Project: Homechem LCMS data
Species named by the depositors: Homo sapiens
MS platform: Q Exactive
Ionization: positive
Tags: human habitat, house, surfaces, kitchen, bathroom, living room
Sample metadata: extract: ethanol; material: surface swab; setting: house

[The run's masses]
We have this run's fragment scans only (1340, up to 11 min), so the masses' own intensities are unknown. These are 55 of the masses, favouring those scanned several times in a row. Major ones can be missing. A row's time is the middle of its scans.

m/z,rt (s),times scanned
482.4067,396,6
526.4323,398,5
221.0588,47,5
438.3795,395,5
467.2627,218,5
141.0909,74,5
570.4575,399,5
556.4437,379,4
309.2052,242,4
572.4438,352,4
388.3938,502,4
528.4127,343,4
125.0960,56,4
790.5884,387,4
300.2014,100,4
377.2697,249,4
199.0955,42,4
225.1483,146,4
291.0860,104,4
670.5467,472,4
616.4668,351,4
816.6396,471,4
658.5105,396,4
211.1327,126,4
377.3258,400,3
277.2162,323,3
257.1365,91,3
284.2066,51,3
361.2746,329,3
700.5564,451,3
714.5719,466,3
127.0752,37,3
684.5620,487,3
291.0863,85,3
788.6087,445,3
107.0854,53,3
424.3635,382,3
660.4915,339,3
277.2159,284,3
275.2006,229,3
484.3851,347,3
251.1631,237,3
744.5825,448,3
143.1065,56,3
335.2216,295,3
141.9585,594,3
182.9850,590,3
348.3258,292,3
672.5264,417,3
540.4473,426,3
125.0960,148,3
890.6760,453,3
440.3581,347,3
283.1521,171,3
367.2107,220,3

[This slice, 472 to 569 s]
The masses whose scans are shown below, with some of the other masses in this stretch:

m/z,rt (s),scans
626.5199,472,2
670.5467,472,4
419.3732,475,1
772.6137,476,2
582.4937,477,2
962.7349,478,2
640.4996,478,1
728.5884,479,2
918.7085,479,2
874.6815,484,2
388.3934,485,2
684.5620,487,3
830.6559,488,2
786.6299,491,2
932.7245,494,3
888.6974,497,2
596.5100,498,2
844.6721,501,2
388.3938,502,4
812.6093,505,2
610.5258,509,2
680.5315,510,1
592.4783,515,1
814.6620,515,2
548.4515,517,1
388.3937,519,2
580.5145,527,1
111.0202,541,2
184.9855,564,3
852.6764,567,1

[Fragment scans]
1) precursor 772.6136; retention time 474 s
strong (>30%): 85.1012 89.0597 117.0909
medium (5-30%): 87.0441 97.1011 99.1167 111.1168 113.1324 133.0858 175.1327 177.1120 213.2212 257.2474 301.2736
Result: [M+NH4]+ of C40H82O12; a weak lead is CCCCCCCCCCCCCCCCCCOCCOCCOCCOCCOCCOCCOCCOCCOCCOCCOCCO or something close to it. (p = 0.52). Likely class: Organooxygen compounds.
Fragment ions:
  85.1012: C6H13+
  87.0441: C4H7O2+
  89.0597: C4H9O2+
  97.1011: C7H13+
  99.1167: C7H15+
  111.1168: C8H15+
  113.1324: C8H17+
  117.0909: C6H13O2+
  133.0858: C6H13O3+
  175.1327: C9H19O3+
  177.1120: C8H17O4+
  213.2212: C14H29O+
  257.2474: C16H33O2+
  301.2736: C18H37O3+

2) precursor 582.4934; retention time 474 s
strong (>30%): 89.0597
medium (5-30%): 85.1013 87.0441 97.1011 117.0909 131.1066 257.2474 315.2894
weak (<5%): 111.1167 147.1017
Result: [M+NH4]+ of C31H64O8; a weak lead is CCCCCCCCCCCCCCOCC(C)OCC(C)OCC(C)OCCOCCOCCOCCO or something close to it. (p = 0.50). Likely class: Organooxygen compounds.
Fragment ions:
  85.1013: C6H13+
  87.0441: C4H7O2+
  97.1011: C7H13+
  117.0909: C6H13O2+
  131.1066: C7H15O2+
  257.2474: C16H33O2+
  315.2894: C19H39O3+

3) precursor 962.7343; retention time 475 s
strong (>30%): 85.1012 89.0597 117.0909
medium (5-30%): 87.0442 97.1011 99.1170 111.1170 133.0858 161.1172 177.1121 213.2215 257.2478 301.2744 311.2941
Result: Ion C49H104NO16+, likely [M+NH4]+ of C49H100O16; structure open. (p = 0.71).
Fragment ions:
  85.1012: C6H13+
  87.0442: C4H7O2+
  89.0597: C4H9O2+
  97.1011: C7H13+
  99.1170: C7H15+
  111.1170: C8H15+
  117.0909: C6H13O2+
  133.0858: C6H13O3+
  161.1172: C8H17O3+
  177.1121: C8H17O4+
  213.2215: C14H29O+
  257.2478: C16H33O2+
  301.2744: C18H37O3+
  311.2941: C20H39O2+

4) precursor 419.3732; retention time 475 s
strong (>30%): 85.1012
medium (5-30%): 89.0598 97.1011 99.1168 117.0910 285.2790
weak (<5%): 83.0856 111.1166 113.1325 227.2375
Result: [M+H]+ of C24H50O5; a weak lead is CCCCCCCCCCCCOCC(C)OCC(C)OCC(C)OCC(C)O or something close to it. (p = 0.51). Likely class: Organooxygen compounds.
Fragment ions:
  85.1012: C6H13+
  97.1011: C7H13+
  99.1168: C7H15+
  113.1325: C8H17+
  117.0910: C6H13O2+
  285.2790: C18H37O2+

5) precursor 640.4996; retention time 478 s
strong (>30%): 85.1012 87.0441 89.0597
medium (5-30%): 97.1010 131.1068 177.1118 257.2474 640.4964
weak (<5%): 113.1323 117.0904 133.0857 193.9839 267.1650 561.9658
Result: Ion C33H70NO10+, likely [M+NH4]+ of C33H66O10; structure open. (p = 0.93).
Fragment ions:
  85.1012: C6H13+
  87.0441: C4H7O2+
  89.0597: C4H9O2+
  97.1010: C7H13+
  131.1068: C7H15O2+
  133.0857: C6H13O3+
  177.1118: C8H17O4+
  257.2474: C16H33O2+
  640.4964: precursor
Candidates for C33H66O10 [M+NH4]+, with the chance of each:
  C=CCOCCOCCOCCOCCOCCOCCOCCOCCOCCOCCCCCCCCCCCC: 0.53
  CCCCCCCCCCCCOCCOCCOCCOCCOCCOCCOCCOCCC(=O)OC(C)(C)C: 0.04
  CCCCCCCCCCCCOCCOCCOCCOCCOCCOCCOCCOCCOC1CCCCO1: 0.04
  something else: 0.39

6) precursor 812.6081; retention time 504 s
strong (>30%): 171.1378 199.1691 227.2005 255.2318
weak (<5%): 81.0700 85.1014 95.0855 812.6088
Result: Ion C42H86NO13+, likely [M+NH4]+ of C42H82O13; structure open. (p = 0.97).
Fragment ions:
  81.0700: C6H9+
  95.0855: C7H11+
  171.1378: C10H19O2+
  199.1691: C12H23O2+
  227.2005: C14H27O2+
  255.2318: C16H31O2+
  812.6088: precursor
Candidates for C42H82O13 [M+NH4]+, with the chance of each:
  CCCCCCCCCCCC(=O)OCCOCCOCCOCCOCCOCCOCCOCCOCCOCCOC(=O)CCCCCCCCC: 0.32
  CCCCCCCCCCCCCC(=O)OCCOCCOCCOCCOCCOCCOCCOCCOCCOCCOC(=O)CCCCCCC (in silico): 0.09
  something else: 0.59

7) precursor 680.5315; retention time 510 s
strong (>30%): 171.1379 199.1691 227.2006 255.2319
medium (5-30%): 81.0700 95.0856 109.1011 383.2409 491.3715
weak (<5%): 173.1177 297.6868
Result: Ion C36H74NO10+, likely [M+NH4]+ of C36H70O10; structure open. (p = 0.96).
Fragment ions:
  81.0700: C6H9+
  95.0856: C7H11+
  109.1011: C8H13+
  171.1379: C10H19O2+
  199.1691: C12H23O2+
  227.2006: C14H27O2+
  255.2319: C16H31O2+
Candidates for C36H70O10 [M+NH4]+, with the chance of each:
  CCCCCCCCCCCCCC(=O)OCCOCCOCCOCCOCCOCCOCCOC(=O)CCCCCCC (in silico): 0.20
  something else: 0.80

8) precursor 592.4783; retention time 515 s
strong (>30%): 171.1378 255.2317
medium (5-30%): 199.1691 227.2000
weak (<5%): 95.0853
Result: Ion C32H66NO8+, likely [M+NH4]+ of C32H62O8; structure open. (p = 0.94). Likely class: Glycerolipids.
Fragment ions:
  171.1378: C10H19O2+
  199.1691: C12H23O2+
  227.2000: C14H27O2+
  255.2317: C16H31O2+
Candidates for C32H62O8 [M+NH4]+, with the chance of each:
  CCCCCCCCCCCCCC(=O)OCCOCCOCCOCCOCCOC(=O)CCCCCCC (in silico): 0.20
  CCCCCCCCCCCC(=O)OCCOCCOCCOCCOCCOC(=O)CCCCCCCCC: 0.04
  something else: 0.76

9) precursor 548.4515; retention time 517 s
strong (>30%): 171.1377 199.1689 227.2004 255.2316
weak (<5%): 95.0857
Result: Ion C30H62NO7+, likely [M+NH4]+ of C30H58O7; structure open. (p = 0.95). Likely class: Fatty Acyls.
Fragment ions:
  171.1377: C10H19O2+
  199.1689: C12H23O2+
  227.2004: C14H27O2+
  255.2316: C16H31O2+
Candidates for C30H58O7 [M+NH4]+, with the chance of each:
  CCCCCCCCCCCCCC(=O)OCCOCCOCCOCCOC(=O)CCCCCCC (in silico): 0.20
  something else: 0.80

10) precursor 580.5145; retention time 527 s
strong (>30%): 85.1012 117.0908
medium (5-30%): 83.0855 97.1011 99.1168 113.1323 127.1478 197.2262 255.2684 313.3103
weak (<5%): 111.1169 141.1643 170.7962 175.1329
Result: Ion C32H70NO7+, likely [M+NH4]+ of C32H66O7; structure open. (p = 0.91). Likely class: Organooxygen compounds.
Fragment ions:
  83.0855: C6H11+
  85.1012: C6H13+
  97.1011: C7H13+
  99.1168: C7H15+
  111.1169: C8H15+
  113.1323: C8H17+
  117.0908: C6H13O2+
  127.1478: C9H19+
  197.2262: C14H29+
  255.2684: C17H35O+
  313.3103: C20H41O2+
Candidates for C32H66O7 [M+NH4]+, with the chance of each:
  CCCCCCCCCCCCCCOCC(C)OCC(C)OCC(C)OCC(C)OCC(C)OCC(C)O (in silico): 0.19
  something else: 0.81

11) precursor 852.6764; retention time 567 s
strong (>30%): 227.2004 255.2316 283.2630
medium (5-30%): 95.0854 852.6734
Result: Ion C46H94NO12+, likely [M+NH4]+ of C46H90O12; structure open. (p = 0.92). Likely class: Glycerolipids.
Fragment ions:
  95.0854: C7H11+
  227.2004: C14H27O2+
  255.2316: C16H31O2+
  283.2630: C18H35O2+
  852.6734: precursor
Candidates for C46H90O12 [M+NH4]+, with the chance of each:
  CCCCCCCCCCCCCCCC(=O)OCCOCCOCCOCCOCCOCCOCCOCCOCCOC(=O)CCCCCCCCCCC: 0.48
  CCCCCCCCCCCCCC(=O)OCCOCCOCCOCCOCCOCCOCCOCCOCCOC(=O)CCCCCCCCCCCCC (in silico): 0.06
  something else: 0.46

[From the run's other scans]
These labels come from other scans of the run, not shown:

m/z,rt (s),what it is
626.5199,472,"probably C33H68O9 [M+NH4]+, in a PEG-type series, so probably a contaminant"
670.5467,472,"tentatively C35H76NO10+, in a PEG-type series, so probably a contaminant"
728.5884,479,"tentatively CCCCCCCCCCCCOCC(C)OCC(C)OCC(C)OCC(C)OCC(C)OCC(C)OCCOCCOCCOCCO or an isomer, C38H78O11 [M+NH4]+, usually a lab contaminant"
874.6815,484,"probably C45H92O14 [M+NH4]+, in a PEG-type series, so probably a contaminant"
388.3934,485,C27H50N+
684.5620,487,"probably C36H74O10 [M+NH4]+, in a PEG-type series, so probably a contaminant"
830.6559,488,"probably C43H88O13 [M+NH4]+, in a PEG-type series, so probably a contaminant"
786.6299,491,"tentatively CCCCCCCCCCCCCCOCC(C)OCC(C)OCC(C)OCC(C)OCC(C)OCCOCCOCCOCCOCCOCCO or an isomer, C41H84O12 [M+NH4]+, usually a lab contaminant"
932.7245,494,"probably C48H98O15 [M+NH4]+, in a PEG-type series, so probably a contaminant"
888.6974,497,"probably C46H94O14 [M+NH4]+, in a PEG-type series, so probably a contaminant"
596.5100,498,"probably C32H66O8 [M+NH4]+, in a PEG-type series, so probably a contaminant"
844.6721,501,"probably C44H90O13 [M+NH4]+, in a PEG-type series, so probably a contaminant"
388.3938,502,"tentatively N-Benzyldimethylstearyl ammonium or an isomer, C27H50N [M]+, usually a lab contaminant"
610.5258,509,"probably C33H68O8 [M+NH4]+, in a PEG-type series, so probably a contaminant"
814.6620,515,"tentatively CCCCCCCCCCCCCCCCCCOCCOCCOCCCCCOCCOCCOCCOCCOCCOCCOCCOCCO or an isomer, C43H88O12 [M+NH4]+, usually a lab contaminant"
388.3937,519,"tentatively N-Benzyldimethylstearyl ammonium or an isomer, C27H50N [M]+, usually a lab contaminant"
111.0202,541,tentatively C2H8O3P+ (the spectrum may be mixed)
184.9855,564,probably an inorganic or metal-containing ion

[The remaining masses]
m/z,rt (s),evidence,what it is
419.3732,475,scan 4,"tentatively CCCCCCCCCCCCOCC(C)OCC(C)OCC(C)OCC(C)O or an isomer, C24H50O5 [M+H]+, usually a lab contaminant"
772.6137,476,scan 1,"tentatively CCCCCCCCCCCCCCCCCCOCCOCCOCCOCCOCCOCCOCCOCCOCCOCCOCCO or an isomer, C40H82O12 [M+NH4]+, usually a lab contaminant"
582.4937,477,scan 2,"tentatively CCCCCCCCCCCCCCOCC(C)OCC(C)OCC(C)OCCOCCOCCOCCO or an isomer, C31H64O8 [M+NH4]+, usually a lab contaminant"
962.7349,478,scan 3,"probably C49H100O16 [M+NH4]+, in a PEG-type series, so probably a contaminant"
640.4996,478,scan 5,probably C33H66O10 [M+NH4]+
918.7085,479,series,"probably a PEG-type polymer or detergent, one of a series with steps of C2H4O"
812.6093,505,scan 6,probably C42H82O13 [M+NH4]+
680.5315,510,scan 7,probably C36H70O10 [M+NH4]+
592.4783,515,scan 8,probably C32H62O8 [M+NH4]+
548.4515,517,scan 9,probably C30H58O7 [M+NH4]+
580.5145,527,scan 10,"probably C32H66O7 [M+NH4]+, in a PEG-type series, so probably a contaminant"
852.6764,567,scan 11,probably C46H90O12 [M+NH4]+